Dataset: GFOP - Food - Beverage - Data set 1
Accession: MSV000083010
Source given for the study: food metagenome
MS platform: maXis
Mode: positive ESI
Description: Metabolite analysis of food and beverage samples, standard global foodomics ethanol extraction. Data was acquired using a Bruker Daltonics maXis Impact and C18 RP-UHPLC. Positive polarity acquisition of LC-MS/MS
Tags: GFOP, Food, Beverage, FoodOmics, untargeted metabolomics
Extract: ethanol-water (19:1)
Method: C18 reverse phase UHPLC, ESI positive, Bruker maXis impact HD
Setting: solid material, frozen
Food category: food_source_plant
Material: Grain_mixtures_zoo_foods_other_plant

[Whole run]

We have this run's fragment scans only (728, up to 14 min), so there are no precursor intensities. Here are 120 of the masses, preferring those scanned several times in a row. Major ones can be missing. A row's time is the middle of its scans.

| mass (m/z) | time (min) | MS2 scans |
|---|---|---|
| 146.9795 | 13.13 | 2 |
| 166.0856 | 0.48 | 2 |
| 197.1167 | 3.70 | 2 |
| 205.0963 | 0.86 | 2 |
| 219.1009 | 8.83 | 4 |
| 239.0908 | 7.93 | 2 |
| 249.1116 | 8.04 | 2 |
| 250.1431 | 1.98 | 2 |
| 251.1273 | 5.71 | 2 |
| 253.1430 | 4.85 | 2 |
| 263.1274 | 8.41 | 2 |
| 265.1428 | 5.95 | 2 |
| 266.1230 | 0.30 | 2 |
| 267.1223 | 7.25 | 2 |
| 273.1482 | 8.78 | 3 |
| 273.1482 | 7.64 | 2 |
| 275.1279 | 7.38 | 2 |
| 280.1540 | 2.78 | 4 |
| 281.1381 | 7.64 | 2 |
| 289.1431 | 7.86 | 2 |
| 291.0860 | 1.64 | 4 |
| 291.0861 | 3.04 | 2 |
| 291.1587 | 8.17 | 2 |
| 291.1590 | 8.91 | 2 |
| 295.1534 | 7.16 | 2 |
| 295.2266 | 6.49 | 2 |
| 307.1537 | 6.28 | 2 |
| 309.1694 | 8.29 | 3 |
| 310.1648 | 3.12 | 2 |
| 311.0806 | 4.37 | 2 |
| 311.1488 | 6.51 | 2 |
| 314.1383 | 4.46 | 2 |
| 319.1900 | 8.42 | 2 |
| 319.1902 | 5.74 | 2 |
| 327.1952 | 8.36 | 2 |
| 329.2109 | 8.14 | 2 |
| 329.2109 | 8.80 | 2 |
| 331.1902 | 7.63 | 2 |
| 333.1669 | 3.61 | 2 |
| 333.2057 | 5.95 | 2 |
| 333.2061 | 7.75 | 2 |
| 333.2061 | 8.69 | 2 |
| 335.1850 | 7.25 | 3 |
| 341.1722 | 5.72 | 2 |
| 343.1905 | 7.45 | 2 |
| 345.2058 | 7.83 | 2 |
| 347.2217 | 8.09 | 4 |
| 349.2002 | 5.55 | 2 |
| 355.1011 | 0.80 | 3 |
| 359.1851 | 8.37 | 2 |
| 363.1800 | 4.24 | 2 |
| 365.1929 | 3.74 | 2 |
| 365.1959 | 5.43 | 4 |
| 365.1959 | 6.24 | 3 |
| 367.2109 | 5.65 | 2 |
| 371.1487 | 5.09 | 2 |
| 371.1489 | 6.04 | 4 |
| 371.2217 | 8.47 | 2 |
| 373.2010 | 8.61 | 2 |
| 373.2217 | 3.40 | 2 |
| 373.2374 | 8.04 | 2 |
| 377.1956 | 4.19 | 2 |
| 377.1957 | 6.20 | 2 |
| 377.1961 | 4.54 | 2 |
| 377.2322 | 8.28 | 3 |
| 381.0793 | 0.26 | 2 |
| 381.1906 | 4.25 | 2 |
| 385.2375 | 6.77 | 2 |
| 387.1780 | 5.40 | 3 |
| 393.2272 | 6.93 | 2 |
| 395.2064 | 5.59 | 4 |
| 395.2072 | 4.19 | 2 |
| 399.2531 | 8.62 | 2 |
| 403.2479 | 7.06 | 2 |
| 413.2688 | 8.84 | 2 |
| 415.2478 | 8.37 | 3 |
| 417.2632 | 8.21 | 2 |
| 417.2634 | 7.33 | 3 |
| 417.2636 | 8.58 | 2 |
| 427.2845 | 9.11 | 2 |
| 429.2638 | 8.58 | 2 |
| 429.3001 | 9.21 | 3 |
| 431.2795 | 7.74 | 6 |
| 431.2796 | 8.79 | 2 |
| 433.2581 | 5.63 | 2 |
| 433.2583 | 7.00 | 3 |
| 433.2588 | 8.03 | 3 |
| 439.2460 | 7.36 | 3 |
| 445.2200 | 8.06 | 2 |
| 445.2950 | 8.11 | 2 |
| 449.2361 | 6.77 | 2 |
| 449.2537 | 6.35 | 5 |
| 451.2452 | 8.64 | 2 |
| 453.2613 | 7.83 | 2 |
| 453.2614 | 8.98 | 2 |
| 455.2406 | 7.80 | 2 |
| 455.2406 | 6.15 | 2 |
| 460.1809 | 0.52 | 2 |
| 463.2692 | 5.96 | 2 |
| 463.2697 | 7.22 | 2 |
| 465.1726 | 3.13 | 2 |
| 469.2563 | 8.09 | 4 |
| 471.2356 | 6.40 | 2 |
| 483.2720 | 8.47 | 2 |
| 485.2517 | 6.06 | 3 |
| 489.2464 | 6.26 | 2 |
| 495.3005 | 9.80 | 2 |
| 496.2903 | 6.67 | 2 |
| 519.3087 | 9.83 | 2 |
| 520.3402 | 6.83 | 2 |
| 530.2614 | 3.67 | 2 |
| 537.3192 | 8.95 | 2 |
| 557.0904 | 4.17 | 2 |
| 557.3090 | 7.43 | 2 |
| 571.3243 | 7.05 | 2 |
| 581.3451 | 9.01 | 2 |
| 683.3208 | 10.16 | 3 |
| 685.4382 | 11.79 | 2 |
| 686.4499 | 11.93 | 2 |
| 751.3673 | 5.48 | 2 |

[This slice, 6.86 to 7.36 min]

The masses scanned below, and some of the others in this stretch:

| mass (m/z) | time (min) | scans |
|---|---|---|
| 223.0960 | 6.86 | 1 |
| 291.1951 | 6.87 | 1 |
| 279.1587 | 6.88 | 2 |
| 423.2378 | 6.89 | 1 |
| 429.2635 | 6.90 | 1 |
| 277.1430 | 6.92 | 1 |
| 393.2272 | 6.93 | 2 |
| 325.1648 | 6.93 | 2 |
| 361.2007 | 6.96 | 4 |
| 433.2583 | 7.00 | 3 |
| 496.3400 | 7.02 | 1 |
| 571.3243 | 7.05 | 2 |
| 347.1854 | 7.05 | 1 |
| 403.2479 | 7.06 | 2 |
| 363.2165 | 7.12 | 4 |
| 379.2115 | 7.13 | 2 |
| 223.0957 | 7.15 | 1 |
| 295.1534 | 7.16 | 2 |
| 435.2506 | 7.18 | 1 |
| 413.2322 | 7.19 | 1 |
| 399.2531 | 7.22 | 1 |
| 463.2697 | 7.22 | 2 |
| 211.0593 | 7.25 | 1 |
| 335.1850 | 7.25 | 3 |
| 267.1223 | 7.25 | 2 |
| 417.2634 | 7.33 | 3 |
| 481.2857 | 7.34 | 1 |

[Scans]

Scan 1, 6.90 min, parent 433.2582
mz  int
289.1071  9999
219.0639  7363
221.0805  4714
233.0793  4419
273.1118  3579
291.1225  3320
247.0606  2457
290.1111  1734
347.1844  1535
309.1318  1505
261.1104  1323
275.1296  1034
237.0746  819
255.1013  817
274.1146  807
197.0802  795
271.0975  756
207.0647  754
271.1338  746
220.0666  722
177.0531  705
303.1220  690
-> Best ion formula, uncertain: C25H37O6+.
Peak assignments: m/z 177.0531 C10H9O3+ | m/z 197.0802 C10H13O4+ | m/z 207.0647 C11H11O4+ | m/z 219.0639 C12H11O4+ | m/z 221.0805 C12H13O4+ | m/z 233.0793 C13H13O4+ | m/z 237.0746 C12H13O5+ | m/z 247.0606 C13H11O5+ | m/z 261.1104 C15H17O4+ | m/z 271.1338 C17H19O3+ | m/z 273.1118 C16H17O4+ | m/z 289.1071 C16H17O5+ | m/z 291.1225 C16H19O5+ | m/z 303.1220 C17H19O5+ | m/z 309.1318 C16H21O6+ | m/z 347.1844 C20H27O5+

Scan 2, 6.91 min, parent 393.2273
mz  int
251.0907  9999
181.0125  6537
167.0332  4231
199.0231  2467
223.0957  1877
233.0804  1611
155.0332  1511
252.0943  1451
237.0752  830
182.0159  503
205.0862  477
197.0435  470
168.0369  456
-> Ion C22H33O6+, likely [M+H]+ of C22H32O6; structure open.
Peak assignments: m/z 155.0332 C7H7O4+ | m/z 167.0332 C8H7O4+ | m/z 181.0125 C8H5O5+ | m/z 197.0435 C9H9O5+ | m/z 199.0231 C8H7O6+ | m/z 205.0862 C12H13O3+ | m/z 223.0957 C12H15O4+ | m/z 233.0804 C13H13O4+ | m/z 237.0752 C12H13O5+ | m/z 251.0907 C13H15O5+

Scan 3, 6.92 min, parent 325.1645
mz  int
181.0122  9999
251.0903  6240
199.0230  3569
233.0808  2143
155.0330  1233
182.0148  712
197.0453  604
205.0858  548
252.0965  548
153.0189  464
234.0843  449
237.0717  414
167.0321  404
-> Formula candidates: C17H25O6+ 0.87. If right, neutral C17H24O6, [M+H]+. Under C17H25O6+: assigned product ions: 251.0903 C13H15O5+, 205.0858 C12H13O3+, 199.0230 C8H7O6+, 181.0122 C8H5O5+, 167.0321 C8H7O4+, 155.0330 C7H7O4+. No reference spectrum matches.

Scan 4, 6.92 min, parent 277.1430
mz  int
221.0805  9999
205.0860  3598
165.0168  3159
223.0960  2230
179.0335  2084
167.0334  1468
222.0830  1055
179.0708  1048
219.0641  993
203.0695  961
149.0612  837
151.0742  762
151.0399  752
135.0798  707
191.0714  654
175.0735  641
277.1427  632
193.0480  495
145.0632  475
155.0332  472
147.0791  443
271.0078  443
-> Ion C16H21O4+, likely [M+H]+ of C16H20O4; structure open.
Peak assignments: m/z 135.0798 C9H11O+ | m/z 145.0632 C10H9O+ | m/z 147.0791 C10H11O+ | m/z 151.0742 C9H11O2+ | m/z 155.0332 C7H7O4+ | m/z 165.0168 C8H5O4+ | m/z 167.0334 C8H7O4+ | m/z 175.0735 C11H11O2+ | m/z 179.0335 C9H7O4+ | m/z 179.0708 C10H11O3+ | m/z 193.0480 C10H9O4+ | m/z 203.0695 C12H11O3+ | m/z 205.0860 C12H13O3+ | m/z 219.0641 C12H11O4+ | m/z 221.0805 C12H13O4+ | m/z 223.0960 C12H15O4+ | m/z 277.1427 C16H21O4+ (precursor)
Chance of each structure for C16H20O4 [M+H]+: 6% CC(C)=CCc1c(O)cc2c(c1O)C(=O)C(C)C(C)O2 | 6% CC(C)=CCc1c(O)cc(O)c2c1OC(C)(C)CC2=O | 6% CC(C)=CCc1c(O)c(C)c(O)c2c1OC(C)CC2=O | 6% CC(C)=CCc1c(O)c(C)c2c(c1O)C(=O)CC(C)O2 | 76% not listed

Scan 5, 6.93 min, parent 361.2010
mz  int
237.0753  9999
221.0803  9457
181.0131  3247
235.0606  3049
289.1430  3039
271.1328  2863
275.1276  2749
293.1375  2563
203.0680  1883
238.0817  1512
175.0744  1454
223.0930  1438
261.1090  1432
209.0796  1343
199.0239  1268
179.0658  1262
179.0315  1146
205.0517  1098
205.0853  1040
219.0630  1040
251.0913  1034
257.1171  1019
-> Best ion formula, uncertain: C21H29O5+.
Peak assignments: m/z 175.0744 C11H11O2+ | m/z 181.0131 C8H5O5+ | m/z 203.0680 C12H11O3+ | m/z 205.0853 C12H13O3+ | m/z 209.0796 C11H13O4+ | m/z 219.0630 C12H11O4+ | m/z 221.0803 C12H13O4+ | m/z 235.0606 C12H11O5+ | m/z 237.0753 C12H13O5+ | m/z 251.0913 C13H15O5+ | m/z 257.1171 C16H17O3+ | m/z 261.1090 C15H17O4+ | m/z 271.1328 C17H19O3+ | m/z 275.1276 C16H19O4+ | m/z 289.1430 C17H21O4+ | m/z 293.1375 C16H21O5+

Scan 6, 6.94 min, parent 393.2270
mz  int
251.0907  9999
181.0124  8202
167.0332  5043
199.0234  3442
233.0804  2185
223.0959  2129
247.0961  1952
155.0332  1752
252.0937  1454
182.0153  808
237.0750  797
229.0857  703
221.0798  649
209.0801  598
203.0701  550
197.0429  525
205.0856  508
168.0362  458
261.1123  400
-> Ion C22H33O6+, likely [M+H]+ of C22H32O6; structure open.
Peak assignments: m/z 155.0332 C7H7O4+ | m/z 167.0332 C8H7O4+ | m/z 181.0124 C8H5O5+ | m/z 197.0429 C9H9O5+ | m/z 199.0234 C8H7O6+ | m/z 203.0701 C12H11O3+ | m/z 205.0856 C12H13O3+ | m/z 209.0801 C11H13O4+ | m/z 221.0798 C12H13O4+ | m/z 223.0959 C12H15O4+ | m/z 233.0804 C13H13O4+ | m/z 237.0750 C12H13O5+ | m/z 247.0961 C14H15O4+ | m/z 251.0907 C13H15O5+ | m/z 261.1123 C15H17O4+

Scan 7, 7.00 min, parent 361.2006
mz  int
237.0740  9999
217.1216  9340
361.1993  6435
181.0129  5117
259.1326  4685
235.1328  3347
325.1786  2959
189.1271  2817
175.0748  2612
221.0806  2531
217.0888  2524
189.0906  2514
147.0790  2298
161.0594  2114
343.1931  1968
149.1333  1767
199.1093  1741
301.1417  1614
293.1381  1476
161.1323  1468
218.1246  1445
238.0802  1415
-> Composition C21H29O5+; not identified further. Likely class: Prenol lipids.
Peak assignments: m/z 147.0790 C10H11O+ | m/z 161.0594 C10H9O2+ | m/z 161.1323 C12H17+ | m/z 175.0748 C11H11O2+ | m/z 181.0129 C8H5O5+ | m/z 189.0906 C12H13O2+ | m/z 189.1271 C13H17O+ | m/z 199.1093 C14H15O+ | m/z 217.1216 C14H17O2+ | m/z 221.0806 C12H13O4+ | m/z 235.1328 C14H19O3+ | m/z 237.0740 C12H13O5+ | m/z 259.1326 C16H19O3+ | m/z 293.1381 C16H21O5+ | m/z 301.1417 C18H21O4+ | m/z 325.1786 C21H25O3+ | m/z 361.1993 C21H29O5+ (precursor)

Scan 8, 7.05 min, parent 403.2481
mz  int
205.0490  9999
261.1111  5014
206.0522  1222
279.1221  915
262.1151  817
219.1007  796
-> Ion C24H35O5+, likely [M+H]+ of C24H34O5; structure open.
Peak assignments: m/z 205.0490 C11H9O4+ | m/z 219.1007 C13H15O3+ | m/z 261.1111 C15H17O4+ | m/z 279.1221 C15H19O5+

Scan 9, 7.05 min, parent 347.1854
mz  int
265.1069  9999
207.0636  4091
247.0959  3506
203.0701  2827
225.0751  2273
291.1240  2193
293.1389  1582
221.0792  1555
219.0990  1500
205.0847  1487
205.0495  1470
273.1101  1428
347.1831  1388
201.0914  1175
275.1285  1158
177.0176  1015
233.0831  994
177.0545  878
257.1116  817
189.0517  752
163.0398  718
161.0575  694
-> Composition C20H27O5+; not identified further.
Peak assignments: m/z 177.0176 C9H5O4+ | m/z 177.0545 C10H9O3+ | m/z 201.0914 C13H13O2+ | m/z 203.0701 C12H11O3+ | m/z 205.0495 C11H9O4+ | m/z 205.0847 C12H13O3+ | m/z 207.0636 C11H11O4+ | m/z 219.0990 C13H15O3+ | m/z 221.0792 C12H13O4+ | m/z 225.0751 C11H13O5+ | m/z 247.0959 C14H15O4+ | m/z 265.1069 C14H17O5+ | m/z 273.1101 C16H17O4+ | m/z 275.1285 C16H19O4+ | m/z 293.1389 C16H21O5+ | m/z 347.1831 C20H27O5+ (precursor)

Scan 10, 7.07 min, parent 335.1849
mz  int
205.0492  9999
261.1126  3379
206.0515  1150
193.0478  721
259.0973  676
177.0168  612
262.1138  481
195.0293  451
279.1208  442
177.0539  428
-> Ion C19H27O5+, likely [M+H]+ of C19H26O5; structure open.
Peak assignments: m/z 177.0168 C9H5O4+ | m/z 177.0539 C10H9O3+ | m/z 193.0478 C10H9O4+ | m/z 195.0293 C9H7O5+ | m/z 205.0492 C11H9O4+ | m/z 261.1126 C15H17O4+ | m/z 279.1208 C15H19O5+
Chance of each structure for C19H26O5 [M+H]+: 15% Acronyculatin c, COc1c(CC=C(C)C)c(O)c(C(=O)CC(C)C)c(O)c1C(C)=O | 4% COc1c2c(c(CC=C(C)C)c(O)c1C(C)=O)OC(C)(C)C(O)C2 | 81% not listed

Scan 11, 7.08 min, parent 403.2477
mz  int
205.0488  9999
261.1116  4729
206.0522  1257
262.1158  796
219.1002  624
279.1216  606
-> Ion C24H35O5+, likely [M+H]+ of C24H34O5; structure open.
Peak assignments: m/z 205.0488 C11H9O4+ | m/z 219.1002 C13H15O3+ | m/z 261.1116 C15H17O4+ | m/z 279.1216 C15H19O5+

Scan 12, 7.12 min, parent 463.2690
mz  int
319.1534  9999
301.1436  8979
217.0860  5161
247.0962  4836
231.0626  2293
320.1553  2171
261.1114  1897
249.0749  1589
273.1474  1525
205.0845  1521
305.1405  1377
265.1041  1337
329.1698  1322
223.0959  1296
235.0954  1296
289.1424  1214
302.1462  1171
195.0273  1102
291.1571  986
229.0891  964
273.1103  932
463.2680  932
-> Formula candidates: C27H35N4O3+ 0.16. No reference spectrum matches.

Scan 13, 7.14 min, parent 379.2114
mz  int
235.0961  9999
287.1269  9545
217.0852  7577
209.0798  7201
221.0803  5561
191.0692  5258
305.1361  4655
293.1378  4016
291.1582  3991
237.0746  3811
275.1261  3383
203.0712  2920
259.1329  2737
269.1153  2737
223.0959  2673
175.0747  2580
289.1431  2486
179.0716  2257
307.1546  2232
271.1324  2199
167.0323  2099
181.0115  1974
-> Ion C21H31O6+, likely [M+H]+ of C21H30O6; structure open.
Peak assignments: m/z 167.0323 C8H7O4+ | m/z 175.0747 C11H11O2+ | m/z 181.0115 C8H5O5+ | m/z 191.0692 C11H11O3+ | m/z 209.0798 C11H13O4+ | m/z 217.0852 C13H13O3+ | m/z 221.0803 C12H13O4+ | m/z 223.0959 C12H15O4+ | m/z 235.0961 C13H15O4+ | m/z 237.0746 C12H13O5+ | m/z 259.1329 C16H19O3+ | m/z 275.1261 C16H19O4+ | m/z 289.1431 C17H21O4+ | m/z 291.1582 C17H23O4+ | m/z 293.1378 C16H21O5+ | m/z 305.1361 C17H21O5+ | m/z 307.1546 C17H23O5+

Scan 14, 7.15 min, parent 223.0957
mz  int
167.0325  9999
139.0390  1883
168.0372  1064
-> Ion C12H15O4+, likely [M+H]+ of C12H14O4; structure open.
Peak assignments: m/z 139.0390 C7H7O3+ | m/z 167.0325 C8H7O4+

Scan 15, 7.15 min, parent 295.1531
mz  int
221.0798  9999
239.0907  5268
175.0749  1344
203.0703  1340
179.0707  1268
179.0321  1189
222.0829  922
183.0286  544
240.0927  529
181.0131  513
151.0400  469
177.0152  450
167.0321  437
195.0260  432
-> Ion C16H23O5+, likely [M+H]+ of C16H22O5; structure open.
Peak assignments: m/z 167.0321 C8H7O4+ | m/z 175.0749 C11H11O2+ | m/z 179.0321 C9H7O4+ | m/z 179.0707 C10H11O3+ | m/z 181.0131 C8H5O5+ | m/z 183.0286 C8H7O5+ | m/z 221.0798 C12H13O4+ | m/z 239.0907 C12H15O5+

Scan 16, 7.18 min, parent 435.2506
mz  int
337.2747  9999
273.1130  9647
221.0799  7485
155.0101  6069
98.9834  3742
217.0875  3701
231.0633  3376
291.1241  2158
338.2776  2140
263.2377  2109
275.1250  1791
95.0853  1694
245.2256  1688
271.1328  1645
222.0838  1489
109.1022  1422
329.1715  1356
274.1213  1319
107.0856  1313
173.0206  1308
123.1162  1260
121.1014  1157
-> Probably LPA 18:2, C21H39O7P, as [M+H]+.
Peak assignments: m/z 95.0853 C7H11+ | m/z 98.9834 H4O4P+ | m/z 107.0856 C8H11+ | m/z 121.1014 C9H13+ | m/z 123.1162 C9H15+ | m/z 155.0101 C3H8O5P+ | m/z 173.0206 C3H10O6P+ | m/z 221.0799 C12H13O4+ | m/z 245.2256 C18H29+ | m/z 263.2377 C18H31O+ | m/z 275.1250 C9H24O7P+ | m/z 329.1715 C13H30O7P+ | m/z 337.2747 C21H37O3+

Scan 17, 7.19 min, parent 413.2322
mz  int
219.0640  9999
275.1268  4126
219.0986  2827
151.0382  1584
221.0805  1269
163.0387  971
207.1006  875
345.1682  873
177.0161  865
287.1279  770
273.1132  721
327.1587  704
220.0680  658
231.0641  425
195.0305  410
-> Best ion formula, uncertain: C25H33O5+.
Peak assignments: m/z 151.0382 C8H7O3+ | m/z 163.0387 C9H7O3+ | m/z 177.0161 C9H5O4+ | m/z 207.1006 C12H15O3+ | m/z 219.0640 C12H11O4+ | m/z 221.0805 C12H13O4+ | m/z 231.0641 C13H11O4+ | m/z 273.1132 C16H17O4+ | m/z 275.1268 C16H19O4+ | m/z 287.1279 C17H19O4+ | m/z 327.1587 C20H23O4+ | m/z 345.1682 C20H25O5+

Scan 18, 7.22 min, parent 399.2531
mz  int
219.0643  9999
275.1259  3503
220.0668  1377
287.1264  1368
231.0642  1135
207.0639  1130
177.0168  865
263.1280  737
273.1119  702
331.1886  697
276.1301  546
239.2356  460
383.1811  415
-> Best ion formula, uncertain: C25H35O4+.
Peak assignments: m/z 177.0168 C9H5O4+ | m/z 207.0639 C11H11O4+ | m/z 219.0643 C12H11O4+ | m/z 231.0642 C13H11O4+ | m/z 263.1280 C15H19O4+ | m/z 273.1119 C16H17O4+ | m/z 275.1259 C16H19O4+ | m/z 287.1264 C17H19O4+ | m/z 331.1886 C20H27O4+

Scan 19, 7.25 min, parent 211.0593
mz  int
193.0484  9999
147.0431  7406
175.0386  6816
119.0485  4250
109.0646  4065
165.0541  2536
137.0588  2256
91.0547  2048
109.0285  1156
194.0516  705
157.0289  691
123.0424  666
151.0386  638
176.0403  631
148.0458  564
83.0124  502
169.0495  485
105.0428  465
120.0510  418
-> Composition C10H11O5+; not identified further. Likely class: Organooxygen compounds.
Peak assignments: m/z 83.0124 C4H3O2+ | m/z 91.0547 C7H7+ | m/z 109.0285 C6H5O2+ | m/z 109.0646 C7H9O+ | m/z 119.0485 C8H7O+ | m/z 123.0424 C7H7O2+ | m/z 137.0588 C8H9O2+ | m/z 147.0431 C9H7O2+ | m/z 151.0386 C8H7O3+ | m/z 165.0541 C9H9O3+ | m/z 169.0495 C8H9O4+ | m/z 175.0386 C10H7O3+ | m/z 193.0484 C10H9O4+

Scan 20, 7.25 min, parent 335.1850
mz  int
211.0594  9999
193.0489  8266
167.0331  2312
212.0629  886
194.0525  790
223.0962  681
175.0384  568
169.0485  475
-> Ion C19H27O5+, likely [M+H]+ of C19H26O5; structure open.
Peak assignments: m/z 167.0331 C8H7O4+ | m/z 169.0485 C8H9O4+ | m/z 175.0384 C10H7O3+ | m/z 193.0489 C10H9O4+ | m/z 211.0594 C10H11O5+ | m/z 223.0962 C12H15O4+

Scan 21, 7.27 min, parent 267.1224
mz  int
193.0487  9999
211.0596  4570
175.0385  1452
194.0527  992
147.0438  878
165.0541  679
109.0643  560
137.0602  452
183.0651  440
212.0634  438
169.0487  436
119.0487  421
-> Ion C14H19O5+, likely [M+H]+ of C14H18O5; structure open.
Peak assignments: m/z 109.0643 C7H9O+ | m/z 119.0487 C8H7O+ | m/z 137.0602 C8H9O2+ | m/z 147.0438 C9H7O2+ | m/z 165.0541 C9H9O3+ | m/z 169.0487 C8H9O4+ | m/z 183.0651 C9H11O4+ | m/z 193.0487 C10H9O4+ | m/z 211.0596 C10H11O5+

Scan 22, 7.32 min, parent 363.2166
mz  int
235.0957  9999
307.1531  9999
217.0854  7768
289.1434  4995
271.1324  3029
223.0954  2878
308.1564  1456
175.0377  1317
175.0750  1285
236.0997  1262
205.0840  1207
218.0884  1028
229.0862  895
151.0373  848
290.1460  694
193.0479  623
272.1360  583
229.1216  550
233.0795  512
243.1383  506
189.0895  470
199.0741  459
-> Ion C21H31O5+, likely [M+H]+ of C21H30O5; structure open.
Peak assignments: m/z 151.0373 C8H7O3+ | m/z 175.0377 C10H7O3+ | m/z 175.0750 C11H11O2+ | m/z 189.0895 C12H13O2+ | m/z 193.0479 C10H9O4+ | m/z 199.0741 C13H11O2+ | m/z 205.0840 C12H13O3+ | m/z 217.0854 C13H13O3+ | m/z 223.0954 C12H15O4+ | m/z 229.1216 C15H17O2+ | m/z 233.0795 C13H13O4+ | m/z 235.0957 C13H15O4+ | m/z 243.1383 C16H19O2+ | m/z 289.1434 C17H21O4+ | m/z 307.1531 C17H23O5+
Chance of each structure for C21H30O5 [M+H]+: 13% CC(C)=CCc1c(O)c2c(c(C(=O)CC(C)C)c1O)OC(C(C)(C)O)C2 | 6% CCC(C)C(=O)c1c(O)c(CC=C(C)C)c(O)c(CC2OC2(C)C)c1O | 5% CCC(C)C(=O)c1c(O)c(CC=C(C)C)c(O)c2c1OC(C)(C)C(O)C2 (in silico) | 76% not listed

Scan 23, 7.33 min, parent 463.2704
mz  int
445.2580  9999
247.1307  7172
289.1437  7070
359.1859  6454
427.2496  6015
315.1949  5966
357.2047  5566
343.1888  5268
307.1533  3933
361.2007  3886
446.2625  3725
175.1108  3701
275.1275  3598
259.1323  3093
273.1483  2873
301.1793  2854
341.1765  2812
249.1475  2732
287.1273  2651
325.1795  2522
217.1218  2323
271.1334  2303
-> Ion C26H39O7+, likely [M+H]+ of C26H38O7; structure open.
Peak assignments: m/z 175.1108 C12H15O+ | m/z 217.1218 C14H17O2+ | m/z 247.1307 C15H19O3+ | m/z 249.1475 C15H21O3+ | m/z 259.1323 C16H19O3+ | m/z 271.1334 C17H19O3+ | m/z 273.1483 C17H21O3+ | m/z 275.1275 C16H19O4+ | m/z 287.1273 C17H19O4+ | m/z 289.1437 C17H21O4+ | m/z 301.1793 C19H25O3+ | m/z 307.1533 C17H23O5+ | m/z 315.1949 C20H27O3+ | m/z 343.1888 C21H27O4+ | m/z 357.2047 C22H29O4+ | m/z 359.1859 C21H27O5+ | m/z 361.2007 C21H29O5+ | m/z 445.2580 C26H37O6+

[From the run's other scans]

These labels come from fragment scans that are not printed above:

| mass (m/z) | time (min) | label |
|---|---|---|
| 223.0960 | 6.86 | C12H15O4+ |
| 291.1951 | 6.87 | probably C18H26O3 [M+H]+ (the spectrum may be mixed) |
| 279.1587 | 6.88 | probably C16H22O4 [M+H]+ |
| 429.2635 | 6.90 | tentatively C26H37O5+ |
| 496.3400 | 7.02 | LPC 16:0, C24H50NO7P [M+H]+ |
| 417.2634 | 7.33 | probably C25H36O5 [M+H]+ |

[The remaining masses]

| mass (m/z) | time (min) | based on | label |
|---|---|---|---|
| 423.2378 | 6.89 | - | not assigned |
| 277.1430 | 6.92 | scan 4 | probably C16H20O4 [M+H]+ |
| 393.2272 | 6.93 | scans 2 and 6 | probably C22H32O6 [M+H]+ |
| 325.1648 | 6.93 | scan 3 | not assigned |
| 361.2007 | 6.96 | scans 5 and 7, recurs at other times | tentatively C21H29O5+ (perhaps background, or a peak's tail) |
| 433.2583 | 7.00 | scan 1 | tentatively C25H37O6+ |
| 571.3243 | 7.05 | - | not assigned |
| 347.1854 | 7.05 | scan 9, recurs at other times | C20H27O5+ (perhaps background, or a peak's tail) |
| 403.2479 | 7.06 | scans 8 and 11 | probably C24H34O5 [M+H]+ |
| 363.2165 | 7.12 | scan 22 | probably C21H30O5 [M+H]+ |
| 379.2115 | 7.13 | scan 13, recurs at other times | probably C21H30O6 [M+H]+ (perhaps background, or a peak's tail) |
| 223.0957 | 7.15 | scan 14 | probably C12H14O4 [M+H]+ |
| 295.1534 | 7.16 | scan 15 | probably C16H22O5 [M+H]+ |
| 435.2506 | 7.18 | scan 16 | likely LPA 18:2, C21H39O7P [M+H]+ |
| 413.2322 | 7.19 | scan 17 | tentatively C25H33O5+ |
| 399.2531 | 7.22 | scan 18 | tentatively C25H35O4+ |
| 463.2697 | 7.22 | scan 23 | probably C26H38O7 [M+H]+ |
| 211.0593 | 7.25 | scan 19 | C10H11O5+ |
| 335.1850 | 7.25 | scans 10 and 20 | probably C19H26O5 [M+H]+ |
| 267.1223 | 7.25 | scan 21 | probably C14H18O5 [M+H]+ |
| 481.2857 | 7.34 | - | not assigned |